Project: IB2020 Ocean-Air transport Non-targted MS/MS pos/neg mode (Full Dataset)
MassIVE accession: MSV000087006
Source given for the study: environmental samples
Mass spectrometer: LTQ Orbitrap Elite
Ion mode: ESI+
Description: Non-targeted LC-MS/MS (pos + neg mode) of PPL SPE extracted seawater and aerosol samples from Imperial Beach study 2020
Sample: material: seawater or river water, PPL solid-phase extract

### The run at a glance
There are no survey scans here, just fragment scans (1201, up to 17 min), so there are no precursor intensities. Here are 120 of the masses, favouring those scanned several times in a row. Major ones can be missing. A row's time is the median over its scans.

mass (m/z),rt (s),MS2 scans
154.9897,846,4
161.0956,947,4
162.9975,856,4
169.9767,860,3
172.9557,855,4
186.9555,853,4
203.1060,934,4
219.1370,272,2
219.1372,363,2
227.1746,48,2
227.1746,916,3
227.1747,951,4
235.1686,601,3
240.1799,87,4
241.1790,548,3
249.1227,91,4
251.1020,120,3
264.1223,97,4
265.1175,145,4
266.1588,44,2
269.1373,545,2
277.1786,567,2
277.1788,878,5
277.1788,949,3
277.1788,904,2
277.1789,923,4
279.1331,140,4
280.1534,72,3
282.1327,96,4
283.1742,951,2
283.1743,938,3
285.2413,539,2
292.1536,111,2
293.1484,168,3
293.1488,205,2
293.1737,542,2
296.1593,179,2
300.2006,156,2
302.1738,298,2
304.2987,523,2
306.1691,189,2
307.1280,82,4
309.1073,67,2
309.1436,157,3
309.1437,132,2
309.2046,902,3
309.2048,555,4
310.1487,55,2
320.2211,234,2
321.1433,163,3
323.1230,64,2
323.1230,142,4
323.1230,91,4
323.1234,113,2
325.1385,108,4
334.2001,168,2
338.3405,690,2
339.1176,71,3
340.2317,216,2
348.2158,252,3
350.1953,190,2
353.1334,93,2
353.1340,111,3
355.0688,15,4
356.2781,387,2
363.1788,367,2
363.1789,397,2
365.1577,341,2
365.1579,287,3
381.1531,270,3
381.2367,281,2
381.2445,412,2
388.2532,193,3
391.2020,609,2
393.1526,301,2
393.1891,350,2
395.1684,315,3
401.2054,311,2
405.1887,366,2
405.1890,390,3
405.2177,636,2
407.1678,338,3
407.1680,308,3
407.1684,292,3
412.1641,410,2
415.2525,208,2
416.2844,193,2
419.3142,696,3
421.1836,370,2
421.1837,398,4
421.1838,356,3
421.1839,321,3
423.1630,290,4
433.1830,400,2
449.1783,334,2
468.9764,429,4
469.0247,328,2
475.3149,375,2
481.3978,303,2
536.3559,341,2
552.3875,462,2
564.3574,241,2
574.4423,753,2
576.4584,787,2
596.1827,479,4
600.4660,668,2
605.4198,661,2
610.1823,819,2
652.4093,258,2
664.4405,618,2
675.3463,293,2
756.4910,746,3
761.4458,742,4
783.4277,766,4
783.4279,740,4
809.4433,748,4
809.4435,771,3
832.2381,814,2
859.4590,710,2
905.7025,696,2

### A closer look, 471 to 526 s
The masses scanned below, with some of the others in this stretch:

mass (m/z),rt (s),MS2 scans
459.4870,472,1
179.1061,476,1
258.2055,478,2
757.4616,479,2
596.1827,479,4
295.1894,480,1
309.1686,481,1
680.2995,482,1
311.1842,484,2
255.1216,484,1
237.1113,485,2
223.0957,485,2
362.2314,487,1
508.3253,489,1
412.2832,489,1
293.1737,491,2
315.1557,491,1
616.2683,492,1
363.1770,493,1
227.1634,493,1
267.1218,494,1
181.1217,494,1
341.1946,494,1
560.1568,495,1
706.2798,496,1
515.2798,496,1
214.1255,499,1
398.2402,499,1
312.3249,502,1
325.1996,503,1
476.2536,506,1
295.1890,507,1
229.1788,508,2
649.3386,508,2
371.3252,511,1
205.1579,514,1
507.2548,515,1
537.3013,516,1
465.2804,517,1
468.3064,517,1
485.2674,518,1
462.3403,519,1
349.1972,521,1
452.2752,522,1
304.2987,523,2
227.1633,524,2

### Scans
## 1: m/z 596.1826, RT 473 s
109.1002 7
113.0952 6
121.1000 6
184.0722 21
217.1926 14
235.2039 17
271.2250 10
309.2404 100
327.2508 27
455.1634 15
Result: Neutral losses: C2H8NO4P to 455.1634. Small ions: 121.1000 C9H13+, 113.0952 C7H13O+, 109.1002 C8H13+.

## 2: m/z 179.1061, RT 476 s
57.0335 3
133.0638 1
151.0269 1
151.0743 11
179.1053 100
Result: C11H15O2+; most likely C11H14O2 as [M+H]+. No structure assigned.
Peaks: 57.0335 = C3H5O+; 133.0638 = C9H9O+; 151.0743 = C9H11O2+; 179.1053 = precursor
Ranked candidates for C11H14O2 [M+H]+: 1-(4-ethoxyphenyl)propan-1-one, CCOc1ccc(C(=O)CC)cc1 0.46; something else 0.54

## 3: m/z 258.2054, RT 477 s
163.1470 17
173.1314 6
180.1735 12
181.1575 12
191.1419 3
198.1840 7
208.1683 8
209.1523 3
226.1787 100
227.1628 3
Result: C14H28NO3+; most likely C14H27NO3 as [M+H]+. No structure assigned.
Peaks: 163.1470 = C12H19+; 173.1314 = C13H17+; 180.1735 = C12H22N+; 181.1575 = C12H21O+; 198.1840 = C12H24NO+; 208.1683 = C13H22NO+; 226.1787 = C13H24NO2+
Ranked candidates for C14H27NO3 [M+H]+: COC(=O)CCCCCCCCCCCC(N)=O (in silico) 0.09; 14-amino-14-oxotetradecanoic acid, NC(=O)CCCCCCCCCCCCC(=O)O (in silico) 0.03; something else 0.88

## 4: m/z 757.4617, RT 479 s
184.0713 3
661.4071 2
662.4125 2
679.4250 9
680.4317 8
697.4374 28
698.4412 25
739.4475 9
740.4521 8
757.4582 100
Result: Ion formula probably C42H65N2O10+. This scan alone may not settle the call.
Peaks: 661.4071 = C41H57O7+; 679.4250 = C40H59N2O7+; 680.4317 = C37H62NO10+; 697.4374 = C40H61N2O8+; 739.4475 = C42H63N2O9+; 757.4582 = precursor

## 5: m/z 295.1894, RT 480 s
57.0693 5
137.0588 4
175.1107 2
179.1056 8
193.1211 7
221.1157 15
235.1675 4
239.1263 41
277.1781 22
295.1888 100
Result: Composition C17H27O4+; not identified further.
Peaks: 57.0693 = C4H9+; 137.0588 = C8H9O2+; 175.1107 = C12H15O+; 179.1056 = C11H15O2+; 193.1211 = C12H17O2+; 221.1157 = C13H17O3+; 235.1675 = C15H23O2+; 239.1263 = C13H19O4+; 277.1781 = C17H25O3+; 295.1888 = precursor

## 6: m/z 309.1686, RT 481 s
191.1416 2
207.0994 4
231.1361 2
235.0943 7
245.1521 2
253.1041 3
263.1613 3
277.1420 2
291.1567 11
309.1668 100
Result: Composition C17H25O5+; not identified further.
Peaks: 191.1416 = C13H19O+; 207.0994 = C12H15O3+; 231.1361 = C15H19O2+; 235.0943 = C13H15O4+; 245.1521 = C16H21O2+; 277.1420 = C16H21O4+; 291.1567 = C17H23O4+; 309.1668 = precursor

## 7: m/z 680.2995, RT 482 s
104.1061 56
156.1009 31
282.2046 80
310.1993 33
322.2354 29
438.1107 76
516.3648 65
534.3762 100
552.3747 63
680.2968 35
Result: Small ions: 156.1009 C8H14NO2+, 104.1061 C5H14NO+.

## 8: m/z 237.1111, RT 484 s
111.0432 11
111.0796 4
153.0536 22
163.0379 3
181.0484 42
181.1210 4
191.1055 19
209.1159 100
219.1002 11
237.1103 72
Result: Composition C13H17O4+; not identified further.
Peaks: 111.0432 = C6H7O2+; 111.0796 = C7H11O+; 153.0536 = C8H9O3+; 181.0484 = C9H9O4+; 191.1055 = C12H15O2+; 209.1159 = C12H17O3+; 219.1002 = C13H15O3+; 237.1103 = precursor

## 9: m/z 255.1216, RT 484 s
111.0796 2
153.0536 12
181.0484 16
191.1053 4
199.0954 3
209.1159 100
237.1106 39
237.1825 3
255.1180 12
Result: Composition C13H19O5+; not identified further.
Peaks: 153.0536 = C8H9O3+; 181.0484 = C9H9O4+; 209.1159 = C12H17O3+; 237.1106 = C13H17O4+; 255.1180 = precursor

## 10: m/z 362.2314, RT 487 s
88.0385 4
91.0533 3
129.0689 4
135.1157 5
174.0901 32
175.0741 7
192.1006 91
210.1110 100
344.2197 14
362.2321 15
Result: C21H32NO4+; most likely C21H31NO4 as [M+H]+. No structure assigned.
Peaks: 88.0385 = C3H6NO2+; 129.0689 = C10H9+; 135.1157 = C10H15+; 174.0901 = C11H12NO+; 175.0741 = C11H11O2+; 192.1006 = C11H14NO2+; 210.1110 = C11H16NO3+; 344.2197 = C21H30NO3+; 362.2321 = precursor

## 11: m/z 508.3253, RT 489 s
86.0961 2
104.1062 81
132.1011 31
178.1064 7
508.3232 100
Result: Likely CCC=CCC=CCC=CCC=CCC=CCC(=O)OCC(O)COC(OCC[N+](C)(C)C)C(=O)[O-] or a close isomer (C28H45NO7, [M+H]+).
Peaks: 104.1062 = C5H14NO+; 132.1011 = C6H14NO2+; 178.1064 = C7H16NO4+; 508.3232 = precursor

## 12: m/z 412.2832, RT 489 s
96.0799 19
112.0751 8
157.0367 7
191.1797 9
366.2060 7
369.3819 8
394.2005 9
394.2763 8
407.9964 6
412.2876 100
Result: Small ions: 112.0751 C6H10NO+, 96.0799 C6H10N+.

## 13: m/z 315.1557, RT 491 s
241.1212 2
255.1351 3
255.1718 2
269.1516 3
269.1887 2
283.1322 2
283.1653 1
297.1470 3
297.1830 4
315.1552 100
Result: Composition C17H24NaO4+; not identified further. Another ion of the same compound would help confirm this.

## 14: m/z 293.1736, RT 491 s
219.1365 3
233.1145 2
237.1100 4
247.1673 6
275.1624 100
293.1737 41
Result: C17H25O4+; most likely C17H24O4 as [M+H]+. No structure assigned.
Peaks: 247.1673 = C16H23O2+; 275.1624 = C17H23O3+; 293.1737 = precursor

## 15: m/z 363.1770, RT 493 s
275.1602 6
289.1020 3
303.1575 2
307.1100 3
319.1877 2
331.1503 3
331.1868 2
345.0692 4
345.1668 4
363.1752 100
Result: Neutral losses: CH4O to 331.1503.

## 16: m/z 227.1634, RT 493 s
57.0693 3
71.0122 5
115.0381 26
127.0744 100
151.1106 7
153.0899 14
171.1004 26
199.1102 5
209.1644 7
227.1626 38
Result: C13H23O3+; most likely C13H22O3 as [M+H]+. No structure assigned.
Peaks: 71.0122 = C3H3O2+; 115.0381 = C5H7O3+; 127.0744 = C7H11O2+; 151.1106 = C10H15O+; 153.0899 = C9H13O2+; 171.1004 = C9H15O3+; 227.1626 = precursor

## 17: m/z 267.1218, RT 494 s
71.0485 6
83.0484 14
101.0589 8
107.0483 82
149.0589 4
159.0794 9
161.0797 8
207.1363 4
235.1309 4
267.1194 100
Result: Composition C14H19O5+; not identified further.
Peaks: 71.0485 = C4H7O+; 83.0484 = C5H7O+; 101.0589 = C5H9O2+; 107.0483 = C7H7O+; 149.0589 = C9H9O2+; 159.0794 = C11H11O+; 161.0797 = C7H13O4+; 267.1194 = precursor

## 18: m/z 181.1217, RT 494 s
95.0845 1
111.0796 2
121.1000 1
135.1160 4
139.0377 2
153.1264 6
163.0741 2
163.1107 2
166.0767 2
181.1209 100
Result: Composition C11H17O2+; not identified further. Class: Prenol lipids.
Peaks: 95.0845 = C7H11+; 111.0796 = C7H11O+; 121.1000 = C9H13+; 135.1160 = C10H15+; 153.1264 = C10H17O+; 163.1107 = C11H15O+; 181.1209 = precursor

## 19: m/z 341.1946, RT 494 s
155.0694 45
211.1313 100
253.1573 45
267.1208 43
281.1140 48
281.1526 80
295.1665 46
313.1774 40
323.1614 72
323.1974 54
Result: Ion formula probably C18H29O6+.

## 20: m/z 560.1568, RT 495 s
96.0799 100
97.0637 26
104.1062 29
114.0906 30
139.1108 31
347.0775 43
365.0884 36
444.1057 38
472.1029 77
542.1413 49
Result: Small ions: 139.1108 C9H15O+, 114.0906 C6H12NO+, 104.1062 C5H14NO+, 97.0637 C6H9O+, 96.0799 C6H10N+.

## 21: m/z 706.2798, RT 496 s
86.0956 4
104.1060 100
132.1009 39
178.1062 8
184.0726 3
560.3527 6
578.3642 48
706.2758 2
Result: Small ions: 132.1009 C6H14NO2+, 104.1060 C5H14NO+.

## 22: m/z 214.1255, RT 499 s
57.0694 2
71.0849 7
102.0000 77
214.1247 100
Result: Octhilinone, CCCCCCCCn1sccc1=O; C11H19NOS, [M+H]+. No standard was run.
Peaks: 71.0849 = C5H11+ (*CCCCC); 102.0000 = C3H4NOS+; 214.1247 = precursor
Ranked candidates for C11H19NOS [M+H]+: Octhilinone, CCCCCCCCn1sccc1=O 0.97; something else 0.03

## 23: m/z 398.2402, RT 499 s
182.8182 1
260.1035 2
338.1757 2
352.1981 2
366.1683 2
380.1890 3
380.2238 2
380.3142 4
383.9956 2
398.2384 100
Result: Ion formula probably C21H33N3NaO3+. Another ion of the same compound would help confirm this.

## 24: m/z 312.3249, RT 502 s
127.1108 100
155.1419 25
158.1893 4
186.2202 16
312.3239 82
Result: Composition C20H42NO+; not identified further.
Peaks: 127.1108 = C8H15O+; 155.1419 = C10H19O+; 186.2202 = C12H28N+; 312.3239 = precursor

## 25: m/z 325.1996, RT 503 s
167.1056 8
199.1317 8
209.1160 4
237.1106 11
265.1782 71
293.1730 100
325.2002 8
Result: Composition C18H29O5+; not identified further.
Peaks: 167.1056 = C10H15O2+; 199.1317 = C11H19O3+; 209.1160 = C12H17O3+; 237.1106 = C13H17O4+; 265.1782 = C16H25O3+; 293.1730 = C17H25O4+; 325.2002 = precursor

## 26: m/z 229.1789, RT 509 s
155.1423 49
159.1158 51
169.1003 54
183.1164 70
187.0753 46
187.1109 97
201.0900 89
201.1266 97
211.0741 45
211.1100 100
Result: Composition C13H25O3+; not identified further. This scan alone may not settle the call.

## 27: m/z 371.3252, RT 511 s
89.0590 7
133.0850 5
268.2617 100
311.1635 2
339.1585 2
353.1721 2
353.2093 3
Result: Composition C21H43N2O3+; not identified further.
Peaks: 268.2617 = C17H34NO+

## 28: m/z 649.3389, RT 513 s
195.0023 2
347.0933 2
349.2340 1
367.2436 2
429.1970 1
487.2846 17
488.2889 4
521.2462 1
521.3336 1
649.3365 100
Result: C29H54NaO14+; most likely C29H54O14 as [M+Na]+. No structure assigned. Class: Glycerolipids.
Peaks: 347.0933 = C12H20NaO10+; 349.2340 = C21H33O4+; 367.2436 = C19H36NaO5+; 487.2846 = C23H44NaO9+; 649.3365 = precursor

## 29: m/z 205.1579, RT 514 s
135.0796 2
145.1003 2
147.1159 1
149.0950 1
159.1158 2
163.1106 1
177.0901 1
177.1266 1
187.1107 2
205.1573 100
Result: Composition C14H21O+; not identified further.
Peaks: 135.0796 = C9H11O+; 145.1003 = C11H13+; 147.1159 = C11H15+; 149.0950 = C10H13O+; 159.1158 = C12H15+; 163.1106 = C11H15O+; 177.1266 = C12H17O+; 205.1573 = precursor

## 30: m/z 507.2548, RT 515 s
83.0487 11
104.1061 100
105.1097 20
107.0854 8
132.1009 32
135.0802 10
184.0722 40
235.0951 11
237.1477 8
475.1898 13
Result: Small ions: 132.1009 C6H14NO2+, 104.1061 C5H14NO+, 83.0487 C5H7O+.

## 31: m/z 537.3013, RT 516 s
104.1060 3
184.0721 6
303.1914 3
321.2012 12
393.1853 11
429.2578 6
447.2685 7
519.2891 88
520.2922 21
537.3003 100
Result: C27H46NaO9+; most likely C27H46O9 as [M+Na]+. No structure assigned.
Peaks: 321.2012 = C17H30NaO4+; 393.1853 = C19H30NaO7+; 429.2578 = C24H38NaO5+; 447.2685 = C24H40NaO6+; 519.2891 = C27H44NaO8+; 537.3003 = precursor

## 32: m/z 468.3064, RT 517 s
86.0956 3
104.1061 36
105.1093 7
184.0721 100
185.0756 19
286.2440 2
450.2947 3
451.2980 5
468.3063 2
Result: lysophosphatidylcholine; LPC 14:0; C22H46NO7P; [M+H]+.
Peaks: 104.1061 = C5H14NO+; 184.0721 = C5H15NO4P+; 468.3063 = precursor

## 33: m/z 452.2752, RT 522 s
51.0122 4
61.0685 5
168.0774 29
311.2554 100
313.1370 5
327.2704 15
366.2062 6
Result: lysophosphatidylethanolamine; LPE 16:1; C21H42NO7P; [M+H]+. The chain is known only by its carbons and double bonds.
Peaks: 168.0774 = C5H15NO3P+; 311.2554 = C19H35O3+

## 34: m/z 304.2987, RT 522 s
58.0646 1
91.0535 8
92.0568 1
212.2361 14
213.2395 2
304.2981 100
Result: [M]+ of C21H38N: Benzododecinium, CCCCCCCCCCCC[N+](C)(C)Cc1ccccc1, or an isomer much like it. Class: Benzene and substituted derivatives.
Peaks: 58.0646 = C3H8N+; 91.0535 = C7H7+; 212.2361 = C14H30N+; 304.2981 = precursor

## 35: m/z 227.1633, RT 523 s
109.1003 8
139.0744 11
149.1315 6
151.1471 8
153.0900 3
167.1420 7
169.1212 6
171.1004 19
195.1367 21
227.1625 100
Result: Composition C13H23O3+; not identified further.
Peaks: 109.1003 = C8H13+; 139.0744 = C8H11O2+; 149.1315 = C11H17+; 151.1471 = C11H19+; 153.0900 = C9H13O2+; 167.1420 = C11H19O+; 169.1212 = C10H17O2+; 171.1004 = C9H15O3+; 195.1367 = C12H19O2+; 227.1625 = precursor

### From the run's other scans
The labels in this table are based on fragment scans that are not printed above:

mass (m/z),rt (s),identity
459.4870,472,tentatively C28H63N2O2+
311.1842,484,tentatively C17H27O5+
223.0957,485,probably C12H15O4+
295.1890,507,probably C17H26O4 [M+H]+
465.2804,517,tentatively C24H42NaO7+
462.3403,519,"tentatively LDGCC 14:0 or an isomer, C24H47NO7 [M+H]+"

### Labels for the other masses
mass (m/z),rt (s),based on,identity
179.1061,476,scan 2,probably C11H14O2 [M+H]+
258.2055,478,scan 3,probably C14H27NO3 [M+H]+
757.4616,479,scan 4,tentatively C42H65N2O10+
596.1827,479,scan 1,not assigned
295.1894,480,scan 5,C17H27O4+
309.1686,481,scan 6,C17H25O5+
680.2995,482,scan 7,not assigned
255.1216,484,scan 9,C13H19O5+
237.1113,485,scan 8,C13H17O4+
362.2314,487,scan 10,probably C21H31NO4 [M+H]+
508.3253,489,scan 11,"likely CCC=CCC=CCC=CCC=CCC=CCC(=O)OCC(O)COC(OCC[N+](C)(C)C)C(=O)[O-] or an isomer, C28H45NO7 [M+H]+"
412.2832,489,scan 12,not assigned
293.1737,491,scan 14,probably C17H24O4 [M+H]+
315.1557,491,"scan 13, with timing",probably [M+Na]+ of the molecule that gives 293.1737 (C17H24O4)
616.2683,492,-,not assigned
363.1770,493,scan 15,not assigned
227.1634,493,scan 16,probably C13H22O3 [M+H]+
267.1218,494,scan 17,C14H19O5+
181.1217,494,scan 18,C11H17O2+
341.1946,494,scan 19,tentatively C18H29O6+
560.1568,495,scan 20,not assigned
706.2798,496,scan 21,not assigned
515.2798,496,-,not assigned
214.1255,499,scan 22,"Octhilinone, C11H19NOS [M+H]+, usually a lab contaminant"
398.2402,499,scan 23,tentatively C21H33N3NaO3+
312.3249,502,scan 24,C20H42NO+
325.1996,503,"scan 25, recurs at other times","C18H29O5+ (perhaps background, or a peak's tail)"
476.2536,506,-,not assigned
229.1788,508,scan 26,probably C13H25O3+
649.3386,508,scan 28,probably C29H54O14 [M+Na]+
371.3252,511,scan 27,C21H43N2O3+
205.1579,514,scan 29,C14H21O+
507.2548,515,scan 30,not assigned
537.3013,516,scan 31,probably C27H46O9 [M+Na]+
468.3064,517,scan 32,"LPC 14:0, C22H46NO7P [M+H]+"
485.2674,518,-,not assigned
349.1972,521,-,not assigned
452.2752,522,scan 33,"LPE 16:1, C21H42NO7P [M+H]+"
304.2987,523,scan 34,"Benzododecinium or an isomer, C21H38N [M]+, usually a lab contaminant"
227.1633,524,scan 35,C13H23O3+

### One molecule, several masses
- At 491 s, 2 masses probably come from one molecule, C17H24O4: 293.1737 [M+H]+ and 315.1557 [M+Na]+.